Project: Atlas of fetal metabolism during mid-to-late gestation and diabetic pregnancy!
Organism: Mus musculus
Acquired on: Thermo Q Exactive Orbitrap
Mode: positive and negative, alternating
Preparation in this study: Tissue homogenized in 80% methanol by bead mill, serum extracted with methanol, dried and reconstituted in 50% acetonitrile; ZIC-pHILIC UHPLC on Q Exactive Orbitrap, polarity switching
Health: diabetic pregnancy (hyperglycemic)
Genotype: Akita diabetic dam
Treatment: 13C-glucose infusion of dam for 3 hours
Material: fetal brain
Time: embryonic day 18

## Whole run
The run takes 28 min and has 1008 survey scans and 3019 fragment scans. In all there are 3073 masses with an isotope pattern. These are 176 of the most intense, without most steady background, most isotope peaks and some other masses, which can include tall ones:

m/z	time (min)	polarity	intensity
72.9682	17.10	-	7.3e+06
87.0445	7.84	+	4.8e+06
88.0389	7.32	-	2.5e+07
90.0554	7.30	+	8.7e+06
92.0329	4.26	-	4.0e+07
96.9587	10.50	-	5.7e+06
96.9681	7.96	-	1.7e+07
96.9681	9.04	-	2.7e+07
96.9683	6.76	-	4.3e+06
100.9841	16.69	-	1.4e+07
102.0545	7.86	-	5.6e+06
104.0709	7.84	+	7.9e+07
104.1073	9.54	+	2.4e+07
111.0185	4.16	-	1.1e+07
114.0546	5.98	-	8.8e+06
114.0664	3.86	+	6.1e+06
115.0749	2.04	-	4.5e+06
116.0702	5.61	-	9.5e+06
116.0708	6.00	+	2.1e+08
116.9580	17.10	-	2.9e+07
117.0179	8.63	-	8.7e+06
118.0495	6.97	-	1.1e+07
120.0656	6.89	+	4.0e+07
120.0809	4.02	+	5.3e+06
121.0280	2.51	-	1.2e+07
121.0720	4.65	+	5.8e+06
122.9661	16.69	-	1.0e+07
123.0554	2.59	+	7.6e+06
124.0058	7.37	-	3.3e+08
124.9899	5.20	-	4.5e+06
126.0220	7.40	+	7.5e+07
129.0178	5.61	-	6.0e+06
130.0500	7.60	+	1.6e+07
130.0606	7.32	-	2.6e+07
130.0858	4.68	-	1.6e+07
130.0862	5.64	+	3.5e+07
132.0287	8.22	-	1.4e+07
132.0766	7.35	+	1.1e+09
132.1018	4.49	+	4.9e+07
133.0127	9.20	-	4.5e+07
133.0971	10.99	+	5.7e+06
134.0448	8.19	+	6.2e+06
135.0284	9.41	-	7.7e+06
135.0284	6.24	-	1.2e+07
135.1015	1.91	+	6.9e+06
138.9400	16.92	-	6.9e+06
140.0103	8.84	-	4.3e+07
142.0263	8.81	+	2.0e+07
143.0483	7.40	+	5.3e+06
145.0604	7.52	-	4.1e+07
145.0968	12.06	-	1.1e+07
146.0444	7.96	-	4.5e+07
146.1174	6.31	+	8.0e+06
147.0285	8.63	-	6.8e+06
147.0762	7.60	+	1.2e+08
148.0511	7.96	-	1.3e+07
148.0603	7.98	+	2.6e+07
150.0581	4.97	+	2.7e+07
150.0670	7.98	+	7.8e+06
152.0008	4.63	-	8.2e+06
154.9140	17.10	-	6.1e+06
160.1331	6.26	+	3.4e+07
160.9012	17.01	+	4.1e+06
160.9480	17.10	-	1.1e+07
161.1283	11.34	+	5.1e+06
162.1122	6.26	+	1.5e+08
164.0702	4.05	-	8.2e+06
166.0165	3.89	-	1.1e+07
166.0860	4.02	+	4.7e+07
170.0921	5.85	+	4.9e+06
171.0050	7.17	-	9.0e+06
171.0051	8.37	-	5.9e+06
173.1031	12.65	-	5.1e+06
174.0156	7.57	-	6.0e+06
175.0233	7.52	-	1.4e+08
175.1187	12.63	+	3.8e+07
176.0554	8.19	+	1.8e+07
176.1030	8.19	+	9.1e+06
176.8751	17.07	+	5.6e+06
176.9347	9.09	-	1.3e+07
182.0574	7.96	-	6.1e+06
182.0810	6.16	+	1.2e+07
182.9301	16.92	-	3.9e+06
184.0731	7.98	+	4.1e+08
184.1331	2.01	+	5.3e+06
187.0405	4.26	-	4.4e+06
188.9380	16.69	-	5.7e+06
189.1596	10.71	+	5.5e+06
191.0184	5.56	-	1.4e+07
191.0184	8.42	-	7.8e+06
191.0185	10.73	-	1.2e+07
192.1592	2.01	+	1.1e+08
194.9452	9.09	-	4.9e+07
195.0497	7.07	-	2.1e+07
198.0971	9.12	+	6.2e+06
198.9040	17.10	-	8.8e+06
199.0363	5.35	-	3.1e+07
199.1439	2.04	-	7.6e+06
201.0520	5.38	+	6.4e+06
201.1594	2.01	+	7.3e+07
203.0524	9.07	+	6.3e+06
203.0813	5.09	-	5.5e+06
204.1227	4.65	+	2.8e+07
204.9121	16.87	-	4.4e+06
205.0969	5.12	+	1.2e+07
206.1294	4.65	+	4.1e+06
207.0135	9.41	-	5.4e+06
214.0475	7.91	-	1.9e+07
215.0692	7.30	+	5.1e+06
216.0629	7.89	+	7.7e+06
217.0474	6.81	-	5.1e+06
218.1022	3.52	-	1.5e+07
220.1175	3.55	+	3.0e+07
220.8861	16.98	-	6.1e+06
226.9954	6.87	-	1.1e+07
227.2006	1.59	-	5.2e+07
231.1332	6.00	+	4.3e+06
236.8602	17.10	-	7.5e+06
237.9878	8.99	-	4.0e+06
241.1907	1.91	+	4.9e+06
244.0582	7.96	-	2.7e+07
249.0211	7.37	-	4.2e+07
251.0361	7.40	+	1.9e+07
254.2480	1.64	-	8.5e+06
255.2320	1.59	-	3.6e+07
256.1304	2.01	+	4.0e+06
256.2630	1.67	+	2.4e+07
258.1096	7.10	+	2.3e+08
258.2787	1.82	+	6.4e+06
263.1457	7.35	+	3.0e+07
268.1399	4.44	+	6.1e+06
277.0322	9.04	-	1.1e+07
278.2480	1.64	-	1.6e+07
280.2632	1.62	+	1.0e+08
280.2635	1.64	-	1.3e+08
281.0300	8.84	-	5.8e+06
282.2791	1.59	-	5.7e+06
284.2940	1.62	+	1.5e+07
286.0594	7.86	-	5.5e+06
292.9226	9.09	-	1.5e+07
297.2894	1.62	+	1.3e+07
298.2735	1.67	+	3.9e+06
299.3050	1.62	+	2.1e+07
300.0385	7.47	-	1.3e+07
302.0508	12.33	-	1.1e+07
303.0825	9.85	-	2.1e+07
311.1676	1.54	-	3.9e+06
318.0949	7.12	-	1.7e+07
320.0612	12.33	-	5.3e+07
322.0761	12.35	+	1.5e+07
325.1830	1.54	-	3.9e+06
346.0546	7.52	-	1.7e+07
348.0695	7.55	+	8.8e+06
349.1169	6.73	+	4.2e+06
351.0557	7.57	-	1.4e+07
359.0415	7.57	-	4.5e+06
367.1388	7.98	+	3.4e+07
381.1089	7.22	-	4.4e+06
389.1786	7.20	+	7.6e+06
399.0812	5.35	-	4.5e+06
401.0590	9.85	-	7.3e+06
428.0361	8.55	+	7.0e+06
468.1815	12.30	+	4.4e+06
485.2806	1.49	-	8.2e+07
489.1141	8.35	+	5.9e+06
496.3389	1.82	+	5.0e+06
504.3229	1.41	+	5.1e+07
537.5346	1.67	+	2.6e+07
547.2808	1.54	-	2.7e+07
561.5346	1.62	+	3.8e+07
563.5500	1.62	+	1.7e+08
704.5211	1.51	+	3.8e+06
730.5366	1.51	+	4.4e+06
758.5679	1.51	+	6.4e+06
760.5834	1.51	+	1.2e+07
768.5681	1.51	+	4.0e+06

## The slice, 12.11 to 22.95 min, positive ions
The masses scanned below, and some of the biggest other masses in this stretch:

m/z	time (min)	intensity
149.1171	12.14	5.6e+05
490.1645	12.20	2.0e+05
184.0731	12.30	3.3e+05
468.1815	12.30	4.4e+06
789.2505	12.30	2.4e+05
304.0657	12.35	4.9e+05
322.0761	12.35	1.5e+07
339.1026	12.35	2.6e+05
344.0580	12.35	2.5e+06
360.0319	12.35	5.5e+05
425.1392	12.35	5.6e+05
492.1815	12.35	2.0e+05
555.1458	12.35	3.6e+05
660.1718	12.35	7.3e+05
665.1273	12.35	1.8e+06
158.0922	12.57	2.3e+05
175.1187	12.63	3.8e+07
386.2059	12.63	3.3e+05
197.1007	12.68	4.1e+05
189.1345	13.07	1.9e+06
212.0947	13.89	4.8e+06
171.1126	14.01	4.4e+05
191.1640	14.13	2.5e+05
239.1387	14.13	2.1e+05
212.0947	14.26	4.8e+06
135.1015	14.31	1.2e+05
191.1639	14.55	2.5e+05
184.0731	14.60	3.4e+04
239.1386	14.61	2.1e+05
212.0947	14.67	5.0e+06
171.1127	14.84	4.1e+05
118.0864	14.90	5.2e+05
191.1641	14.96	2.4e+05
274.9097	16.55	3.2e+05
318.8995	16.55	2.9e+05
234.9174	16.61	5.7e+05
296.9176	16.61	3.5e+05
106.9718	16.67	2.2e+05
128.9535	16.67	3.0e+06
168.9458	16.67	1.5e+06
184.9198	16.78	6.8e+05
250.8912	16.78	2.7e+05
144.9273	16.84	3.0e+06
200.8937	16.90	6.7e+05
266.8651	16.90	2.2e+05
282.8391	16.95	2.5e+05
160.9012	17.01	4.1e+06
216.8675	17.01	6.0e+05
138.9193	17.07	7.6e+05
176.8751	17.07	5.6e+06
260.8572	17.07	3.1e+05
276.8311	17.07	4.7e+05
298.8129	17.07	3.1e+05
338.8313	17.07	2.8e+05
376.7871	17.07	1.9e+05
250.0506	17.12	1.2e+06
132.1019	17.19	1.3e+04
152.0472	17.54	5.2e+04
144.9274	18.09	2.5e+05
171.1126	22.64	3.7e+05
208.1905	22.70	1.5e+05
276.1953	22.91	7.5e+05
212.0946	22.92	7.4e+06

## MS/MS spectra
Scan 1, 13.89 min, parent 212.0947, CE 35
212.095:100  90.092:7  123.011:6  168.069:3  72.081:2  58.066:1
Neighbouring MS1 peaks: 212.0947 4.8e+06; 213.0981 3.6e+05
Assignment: Ion formula C7H18NO4S+; adduct and structure open. Class: Organic sulfonic acids and derivatives.
Peaks:
212.095: precursor
168.069: C5H14NO3S+ loss of C2H4O
123.011: C3H7O3S+ loss of C4H11NO
90.092: C4H12NO+
72.081: C4H10N+
58.066: C3H8N+

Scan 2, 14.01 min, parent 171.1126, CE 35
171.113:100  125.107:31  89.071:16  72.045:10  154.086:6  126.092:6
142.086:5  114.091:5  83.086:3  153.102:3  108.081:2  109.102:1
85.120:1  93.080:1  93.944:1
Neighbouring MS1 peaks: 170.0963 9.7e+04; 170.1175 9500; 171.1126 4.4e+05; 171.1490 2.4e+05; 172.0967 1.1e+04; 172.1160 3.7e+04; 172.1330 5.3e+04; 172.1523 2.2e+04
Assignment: Ion formula C8H15N2O2+; adduct and structure open.
Peaks:
171.113: precursor
154.086: C8H12NO2+ loss of NH3
153.102: C8H13N2O+ loss of H2O
142.086: C7H12NO2+ loss of CH3N
126.092: C7H12NO+ loss of CH3NO
125.107: C7H13N2+ loss of CH2O2
114.091: C6H12NO+ loss of C2H3NO
108.081: C7H10N+ loss of CH5NO2
89.071: C3H9N2O+ loss of C5H6O
83.086: C6H11+ loss of C2H4N2O2
72.045: C3H6NO+ loss of C5H9NO
Chance of each structure for C8H14N2O2 [M+H]+:
1,5-diazecane-2,6-dione, O=C1CCCCNC(=O)CCN1, p=0.10
not listed, p=0.90

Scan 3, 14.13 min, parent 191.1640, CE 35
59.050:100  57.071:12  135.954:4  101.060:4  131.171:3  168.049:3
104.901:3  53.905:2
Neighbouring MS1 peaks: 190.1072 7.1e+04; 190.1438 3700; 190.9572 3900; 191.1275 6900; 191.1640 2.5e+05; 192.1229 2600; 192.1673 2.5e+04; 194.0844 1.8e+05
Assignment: Ion formula C10H23O3+; adduct and structure open.
Peaks:
59.050: C3H7O+
57.071: C4H9+
Chance of each structure for C10H22O3 [M+H]+:
3-(3-butoxypropoxy)propan-1-ol, CCCCOCCCOCCCO (in silico), p=0.12
3-[3-(2-methylpropoxy)propoxy]propan-1-ol, CC(C)COCCCOCCCO, p=0.04
1-(2-butoxypropoxy)propan-1-ol, CCCCOC(C)COC(O)CC, p=0.03
not listed, p=0.81

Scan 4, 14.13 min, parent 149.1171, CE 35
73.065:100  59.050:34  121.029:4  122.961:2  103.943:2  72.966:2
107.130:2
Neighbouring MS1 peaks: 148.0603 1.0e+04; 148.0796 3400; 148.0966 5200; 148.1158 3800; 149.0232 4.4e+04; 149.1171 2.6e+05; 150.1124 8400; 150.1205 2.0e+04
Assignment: Likely formula C7H16O3 ([M+H]+, ion C7H17O3+). Class: Organooxygen compounds.
Peaks:
73.065: C4H9O+ loss of C3H8O2
59.050: C3H7O+ loss of C4H10O2
Chance of each structure for C7H16O3 [M+H]+:
1-(1-methoxypropan-2-yloxy)propan-2-ol, COCC(C)OCC(C)O, p=0.21
2-(2-methoxypropoxy)propan-1-ol, COC(C)COC(C)CO, p=0.03
not listed, p=0.76

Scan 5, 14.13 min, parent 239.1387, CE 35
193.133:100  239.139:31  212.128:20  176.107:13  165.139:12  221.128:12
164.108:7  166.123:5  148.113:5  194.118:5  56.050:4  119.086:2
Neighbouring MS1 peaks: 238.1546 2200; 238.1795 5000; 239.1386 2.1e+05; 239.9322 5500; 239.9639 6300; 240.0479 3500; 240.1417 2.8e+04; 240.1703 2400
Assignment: Ion formula C12H19N2O3+; adduct and structure open. Class: Carboxylic acids and derivatives.
Peaks:
239.139: precursor
221.128: C12H17N2O2+ loss of H2O
212.128: C11H18NO3+ loss of HCN
194.118: C11H16NO2+ loss of CH3NO
193.133: C11H17N2O+ loss of CH2O2
176.107: C11H14NO+ loss of CH5NO2
166.123: C10H16NO+ loss of C2H3NO2
165.139: C10H17N2+ loss of C2H2O3
164.108: C10H14NO+ loss of C2H5NO2
148.113: C10H14N+ loss of C2H5NO3
Chance of each structure for C12H18N2O3 [M+H]+:
O=C(O)C1C2CNCC(C2)C2CCCC(=O)N21, p=0.04
2-amino-6-(2-formyl-5-methylpyrrol-1-yl)hexanoic acid, Cc1ccc(C=O)n1CCCCC(N)C(=O)O (in silico), p=0.04
O=C(O)C1CC2(CN1)CC1(CCCC1)NC2=O, p=0.03
not listed, p=0.89

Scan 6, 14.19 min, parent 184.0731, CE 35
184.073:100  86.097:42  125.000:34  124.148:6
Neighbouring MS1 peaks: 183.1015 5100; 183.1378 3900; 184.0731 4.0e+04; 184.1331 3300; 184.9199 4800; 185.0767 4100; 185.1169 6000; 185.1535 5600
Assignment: Ion formula C5H15NO4P+; adduct and structure open. Class: Organic phosphoric acids and derivatives.
Peaks:
184.073: precursor
125.000: C2H6O4P+ loss of C3H9N
86.097: C5H12N+ loss of H3PO4

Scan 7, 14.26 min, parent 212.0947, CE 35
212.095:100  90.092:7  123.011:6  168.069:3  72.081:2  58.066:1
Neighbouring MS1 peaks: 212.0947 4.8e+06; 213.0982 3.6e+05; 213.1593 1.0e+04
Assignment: Ion formula C7H18NO4S+; adduct and structure open. Class: Organic sulfonic acids and derivatives.
Peaks:
212.095: precursor
168.069: C5H14NO3S+ loss of C2H4O
123.011: C3H7O3S+ loss of C4H11NO
90.092: C4H12NO+
72.081: C4H10N+
58.066: C3H8N+

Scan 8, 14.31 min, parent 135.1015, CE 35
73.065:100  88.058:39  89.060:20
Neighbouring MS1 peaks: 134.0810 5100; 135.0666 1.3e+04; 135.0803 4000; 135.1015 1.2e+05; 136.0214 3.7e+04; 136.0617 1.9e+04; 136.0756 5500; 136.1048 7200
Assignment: Likely formula C6H14O3 ([M+H]+, ion C6H15O3+). Class: Organooxygen compounds.
Peaks:
89.060: C4H9O2+ loss of C2H6O
73.065: C4H9O+ loss of C2H6O2
Chance of each structure for C6H14O3 [M+H]+:
2-(2-Ethoxyethoxy)ethanol, CCOCCOCCO, p=0.51
not listed, p=0.49

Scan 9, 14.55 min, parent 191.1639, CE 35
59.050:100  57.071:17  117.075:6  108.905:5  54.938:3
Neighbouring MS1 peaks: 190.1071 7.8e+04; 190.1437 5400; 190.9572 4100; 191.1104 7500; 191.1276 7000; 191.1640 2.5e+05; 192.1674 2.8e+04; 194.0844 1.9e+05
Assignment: Likely formula C10H22O3 ([M+H]+, ion C10H23O3+). Class: Organooxygen compounds.
Peaks:
59.050: C3H7O+
57.071: C4H9+
Chance of each structure for C10H22O3 [M+H]+:
1-(1-butoxypropan-2-yloxy)propan-2-ol, CCCCOCC(C)OCC(C)O, p=0.19
2-(2-butoxypropoxy)propan-1-ol, CCCCOC(C)COC(C)CO, p=0.03
not listed, p=0.78

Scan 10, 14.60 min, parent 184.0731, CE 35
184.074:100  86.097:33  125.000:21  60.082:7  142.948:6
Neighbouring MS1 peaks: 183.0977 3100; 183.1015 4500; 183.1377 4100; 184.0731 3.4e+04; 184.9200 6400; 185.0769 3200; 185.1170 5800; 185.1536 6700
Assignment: [M]+ of C5H15NO4P: Phosphocholine, C[N+](C)(C)CCOP(=O)([O-])O.
Peaks:
184.074: precursor
125.000: C2H6O4P+ loss of C3H9N
86.097: C5H12N+ loss of H3PO4
60.082: C3H10N+ protonated trimethylamine
Chance of each structure for C5H14NO4P [M]+:
Phosphocholine, C[N+](C)(C)CCOP(=O)([O-])O, p=0.95
not listed, p=0.05

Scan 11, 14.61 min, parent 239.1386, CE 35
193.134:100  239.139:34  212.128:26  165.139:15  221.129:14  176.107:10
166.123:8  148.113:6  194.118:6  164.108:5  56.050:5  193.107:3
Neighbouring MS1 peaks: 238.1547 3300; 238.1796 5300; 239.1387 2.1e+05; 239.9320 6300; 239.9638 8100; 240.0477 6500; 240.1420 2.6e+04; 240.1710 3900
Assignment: Ion formula C12H19N2O3+; adduct and structure open. Class: Carboxylic acids and derivatives.
Peaks:
239.139: precursor
221.129: C12H17N2O2+ loss of H2O
212.128: C11H18NO3+ loss of HCN
194.118: C11H16NO2+ loss of CH3NO
193.134: C11H17N2O+ loss of CH2O2
176.107: C11H14NO+ loss of CH5NO2
166.123: C10H16NO+ loss of C2H3NO2
165.139: C10H17N2+ loss of C2H2O3
164.108: C10H14NO+ loss of C2H5NO2
148.113: C10H14N+ loss of C2H5NO3
56.050: C3H6N+
Chance of each structure for C12H18N2O3 [M+H]+:
O=C(O)C1C2CNCC(C2)C2CCCC(=O)N21, p=0.04
2-amino-6-(2-formyl-5-methylpyrrol-1-yl)hexanoic acid, Cc1ccc(C=O)n1CCCCC(N)C(=O)O (in silico), p=0.04
O=C(O)C1CC2(CN1)CC1(CCCC1)NC2=O, p=0.03
not listed, p=0.89

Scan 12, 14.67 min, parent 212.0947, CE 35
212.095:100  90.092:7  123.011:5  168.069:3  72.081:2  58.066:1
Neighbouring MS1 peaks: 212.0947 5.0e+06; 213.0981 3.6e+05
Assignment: Ion formula C7H18NO4S+; adduct and structure open. Class: Organic sulfonic acids and derivatives.
Peaks:
212.095: precursor
168.069: C5H14NO3S+ loss of C2H4O
123.011: C3H7O3S+ loss of C4H11NO
90.092: C4H12NO+
72.081: C4H10N+
58.066: C3H8N+

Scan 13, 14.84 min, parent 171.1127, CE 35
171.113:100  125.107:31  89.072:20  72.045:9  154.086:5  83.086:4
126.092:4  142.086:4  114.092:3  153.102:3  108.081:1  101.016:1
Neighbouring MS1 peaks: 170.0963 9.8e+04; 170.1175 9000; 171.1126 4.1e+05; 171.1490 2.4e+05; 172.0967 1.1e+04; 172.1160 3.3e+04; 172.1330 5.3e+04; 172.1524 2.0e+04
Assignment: Ion formula C8H15N2O2+; adduct and structure open.
Peaks:
171.113: precursor
154.086: C8H12NO2+ loss of NH3
153.102: C8H13N2O+ loss of H2O
142.086: C7H12NO2+ loss of CH3N
126.092: C7H12NO+ loss of CH3NO
125.107: C7H13N2+ loss of CH2O2
114.092: C6H12NO+ loss of C2H3NO
108.081: C7H10N+ loss of CH5NO2
89.072: C3H9N2O+ loss of C5H6O
83.086: C6H11+ loss of C2H4N2O2
72.045: C3H6NO+ loss of C5H9NO
Chance of each structure for C8H14N2O2 [M+H]+:
1,5-diazecane-2,6-dione, O=C1CCCCNC(=O)CCN1, p=0.10
not listed, p=0.90

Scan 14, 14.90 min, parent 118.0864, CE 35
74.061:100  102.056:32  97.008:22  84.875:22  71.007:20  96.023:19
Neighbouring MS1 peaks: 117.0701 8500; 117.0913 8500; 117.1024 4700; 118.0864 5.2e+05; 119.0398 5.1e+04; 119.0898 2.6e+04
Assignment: Ion formula C5H12NO2+; adduct and structure open.
Peaks:
102.056: C4H8NO2+ loss of CH4
74.061: C3H8NO+ loss of C2H4O

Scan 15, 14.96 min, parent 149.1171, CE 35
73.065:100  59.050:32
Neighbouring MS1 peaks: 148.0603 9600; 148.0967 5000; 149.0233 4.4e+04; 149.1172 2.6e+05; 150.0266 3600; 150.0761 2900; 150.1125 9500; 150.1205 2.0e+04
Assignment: Ion formula C7H17O3+; adduct and structure open. Class: Organooxygen compounds.
Peaks:
73.065: C4H9O+ loss of C3H8O2
59.050: C3H7O+ loss of C4H10O2

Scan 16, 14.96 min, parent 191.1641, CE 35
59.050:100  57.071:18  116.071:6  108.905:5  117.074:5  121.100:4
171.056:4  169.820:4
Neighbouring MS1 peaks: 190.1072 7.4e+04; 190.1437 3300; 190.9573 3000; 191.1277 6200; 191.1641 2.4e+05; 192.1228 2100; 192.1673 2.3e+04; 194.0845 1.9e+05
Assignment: Likely formula C10H22O3 ([M+H]+, ion C10H23O3+). Class: Organooxygen compounds.
Peaks:
59.050: C3H7O+
57.071: C4H9+
Chance of each structure for C10H22O3 [M+H]+:
1-(1-butoxypropan-2-yloxy)propan-2-ol, CCCCOCC(C)OCC(C)O, p=0.19
2-(2-butoxypropoxy)propan-1-ol, CCCCOC(C)COC(C)CO, p=0.03
not listed, p=0.78

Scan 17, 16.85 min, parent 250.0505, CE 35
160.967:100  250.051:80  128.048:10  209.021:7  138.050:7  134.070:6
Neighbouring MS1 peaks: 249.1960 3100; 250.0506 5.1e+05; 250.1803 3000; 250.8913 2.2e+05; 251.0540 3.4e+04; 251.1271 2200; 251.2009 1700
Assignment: Ion formula C7H17KNO4S+; adduct and structure open. This ion alone may not settle the call.
Peaks:
250.051: precursor
160.967: C3H6KO3S+ loss of C4H11NO
128.048: C4H11KNO+

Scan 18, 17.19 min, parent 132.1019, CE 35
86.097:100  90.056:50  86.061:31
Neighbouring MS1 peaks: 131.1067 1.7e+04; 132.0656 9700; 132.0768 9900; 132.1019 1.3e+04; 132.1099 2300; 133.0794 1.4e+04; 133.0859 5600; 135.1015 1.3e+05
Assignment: Likely formula C6H13NO2 ([M+H]+, ion C6H14NO2+). Class: Carboxylic acids and derivatives.
Peaks:
90.056: C3H8NO2+ loss of C3H6
86.097: C5H12N+ loss of CH2O2
86.061: C4H8NO+ loss of C2H6O
Chance of each structure for C6H13NO2 [M+H]+:
Leucine, CC(C)CC(N)C(=O)O, p=0.27
Isoleucine, CCC(C)C(N)C(=O)O, p=0.06
not listed, p=0.67

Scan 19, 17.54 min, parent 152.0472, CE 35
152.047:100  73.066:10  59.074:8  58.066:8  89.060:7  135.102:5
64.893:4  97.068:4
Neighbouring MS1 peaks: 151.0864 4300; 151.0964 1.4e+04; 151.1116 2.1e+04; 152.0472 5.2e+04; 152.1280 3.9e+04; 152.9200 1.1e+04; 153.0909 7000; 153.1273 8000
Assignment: Ion formula C6H11KNO+; adduct and structure open. This ion alone may not settle the call.
Peaks:
152.047: precursor
73.066: C4H9O+ loss of C2H2KN
58.066: C3H8N+ loss of C3H3KO

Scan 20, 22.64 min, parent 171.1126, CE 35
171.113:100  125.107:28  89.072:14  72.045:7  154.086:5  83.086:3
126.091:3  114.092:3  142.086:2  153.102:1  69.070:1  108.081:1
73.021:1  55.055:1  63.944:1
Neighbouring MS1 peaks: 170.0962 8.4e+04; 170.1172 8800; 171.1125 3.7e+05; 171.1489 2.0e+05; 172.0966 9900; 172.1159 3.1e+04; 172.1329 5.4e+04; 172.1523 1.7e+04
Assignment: Ion formula C8H15N2O2+; adduct and structure open.
Peaks:
171.113: precursor
154.086: C8H12NO2+ loss of NH3
153.102: C8H13N2O+ loss of H2O
142.086: C7H12NO2+ loss of CH3N
126.091: C7H12NO+ loss of CH3NO
125.107: C7H13N2+ loss of CH2O2
114.092: C6H12NO+ loss of C2H3NO
89.072: C3H9N2O+ loss of C5H6O
83.086: C6H11+ loss of C2H4N2O2
72.045: C3H6NO+ loss of C5H9NO
69.070: C5H9+
Chance of each structure for C8H14N2O2 [M+H]+:
1,5-diazecane-2,6-dione, O=C1CCCCNC(=O)CCN1, p=0.10
not listed, p=0.90

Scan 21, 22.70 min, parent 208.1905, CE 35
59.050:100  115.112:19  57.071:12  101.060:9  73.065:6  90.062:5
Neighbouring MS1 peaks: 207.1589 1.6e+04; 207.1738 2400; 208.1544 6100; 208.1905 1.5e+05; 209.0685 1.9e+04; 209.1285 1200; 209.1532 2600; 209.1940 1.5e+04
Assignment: Likely formula C10H22O3 ([M+NH4]+, ion C10H26NO3+). Class: Organooxygen compounds.
Peaks:
115.112: C7H15O+
101.060: C5H9O2+
73.065: C4H9O+
59.050: C3H7O+
57.071: C4H9+
Chance of each structure for C10H22O3 [M+NH4]+:
1-(1-butoxypropan-2-yloxy)propan-2-ol, CCCCOCC(C)OCC(C)O, p=0.12
not listed, p=0.88

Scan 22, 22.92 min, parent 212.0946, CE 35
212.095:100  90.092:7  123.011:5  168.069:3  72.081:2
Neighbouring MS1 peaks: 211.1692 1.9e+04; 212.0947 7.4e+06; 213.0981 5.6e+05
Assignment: Ion formula C7H18NO4S+; adduct and structure open. Class: Organic sulfonic acids and derivatives.
Peaks:
212.095: precursor
168.069: C5H14NO3S+ loss of C2H4O
123.011: C3H7O3S+ loss of C4H11NO
90.092: C4H12NO+
72.081: C4H10N+

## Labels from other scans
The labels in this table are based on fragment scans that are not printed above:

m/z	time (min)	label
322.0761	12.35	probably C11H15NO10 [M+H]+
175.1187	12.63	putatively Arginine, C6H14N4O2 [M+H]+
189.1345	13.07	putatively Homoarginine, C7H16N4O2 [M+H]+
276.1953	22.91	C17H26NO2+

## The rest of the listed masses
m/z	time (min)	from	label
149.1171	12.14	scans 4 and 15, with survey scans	probably an isotope peak of 147.1126, and not the ion that its scan alone suggests
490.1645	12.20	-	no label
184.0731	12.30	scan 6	C5H15NO4P+
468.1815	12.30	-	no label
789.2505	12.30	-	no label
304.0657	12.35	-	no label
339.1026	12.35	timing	probably [M+NH4]+ of the molecule that gives 322.0761 (C11H15NO10)
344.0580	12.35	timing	probably [M+Na]+ of the molecule that gives 322.0761 (C11H15NO10)
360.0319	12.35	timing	probably [M+K]+ of the molecule that gives 322.0761 (C11H15NO10)
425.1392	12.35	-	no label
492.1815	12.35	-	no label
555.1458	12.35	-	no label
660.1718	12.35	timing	probably [2M+NH4]+ of the molecule that gives 322.0761 (C11H15NO10)
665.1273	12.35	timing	probably [2M+Na]+ of the molecule that gives 322.0761 (C11H15NO10)
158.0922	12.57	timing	probably [M+H-NH3]+ of the molecule that gives 175.1187 (putatively Arginine)
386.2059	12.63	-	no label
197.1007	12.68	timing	probably [M+Na]+ of the molecule that gives 175.1187 (putatively Arginine)
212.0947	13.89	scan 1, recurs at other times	C7H18NO4S+ (perhaps background, or a peak's tail)
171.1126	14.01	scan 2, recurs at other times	C8H15N2O2+ (perhaps background, or a peak's tail)
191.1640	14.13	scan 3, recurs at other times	C10H23O3+ (perhaps background, or a peak's tail)
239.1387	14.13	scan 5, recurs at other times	C12H19N2O3+ (perhaps background, or a peak's tail)
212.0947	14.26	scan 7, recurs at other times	C7H18NO4S+ (perhaps background, or a peak's tail)
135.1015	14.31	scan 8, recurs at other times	probably C6H14O3 [M+H]+ (perhaps background, or a peak's tail)
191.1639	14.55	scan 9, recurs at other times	probably C10H22O3 [M+H]+ (perhaps background, or a peak's tail)
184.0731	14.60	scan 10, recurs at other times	Phosphocholine, C5H15NO4P [M]+ (perhaps background, or a peak's tail)
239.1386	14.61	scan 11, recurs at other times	C12H19N2O3+ (perhaps background, or a peak's tail)
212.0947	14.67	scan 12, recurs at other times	C7H18NO4S+ (perhaps background, or a peak's tail)
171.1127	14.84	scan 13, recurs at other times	C8H15N2O2+ (perhaps background, or a peak's tail)
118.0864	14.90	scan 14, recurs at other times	C5H12NO2+ (perhaps background, or a peak's tail)
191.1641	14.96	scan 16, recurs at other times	probably C10H22O3 [M+H]+ (perhaps background, or a peak's tail)
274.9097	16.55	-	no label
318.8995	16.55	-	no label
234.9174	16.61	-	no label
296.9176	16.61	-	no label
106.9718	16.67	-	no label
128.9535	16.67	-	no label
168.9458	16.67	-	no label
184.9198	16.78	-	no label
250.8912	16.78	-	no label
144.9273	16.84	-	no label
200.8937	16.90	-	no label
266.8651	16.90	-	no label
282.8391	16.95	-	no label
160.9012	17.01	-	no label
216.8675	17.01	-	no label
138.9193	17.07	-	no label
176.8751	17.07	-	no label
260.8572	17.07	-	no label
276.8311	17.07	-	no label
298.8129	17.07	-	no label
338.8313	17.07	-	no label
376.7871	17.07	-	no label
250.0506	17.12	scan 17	probably C7H17KNO4S+
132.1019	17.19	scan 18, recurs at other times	probably C6H13NO2 [M+H]+ (perhaps background, or a peak's tail)
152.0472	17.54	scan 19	probably C6H11KNO+
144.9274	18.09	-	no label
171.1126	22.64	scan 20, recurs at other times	C8H15N2O2+ (perhaps background, or a peak's tail)
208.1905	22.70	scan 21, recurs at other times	probably C10H22O3 [M+NH4]+ (perhaps background, or a peak's tail)
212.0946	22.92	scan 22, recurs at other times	C7H18NO4S+ (perhaps background, or a peak's tail)

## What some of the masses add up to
- At 12.35 min, 6 masses probably come from one molecule, C11H15NO10: 322.0761 [M+H]+, 344.0580 [M+Na]+, 339.1026 [M+NH4]+, 360.0319 [M+K]+, 665.1273 [2M+Na]+ and 660.1718 [2M+NH4]+.
- At 12.63 min, 3 masses probably come from one molecule, putatively Arginine (C6H14N4O2): 175.1187 [M+H]+, 197.1007 [M+Na]+ and 158.0922 [M+H-NH3]+.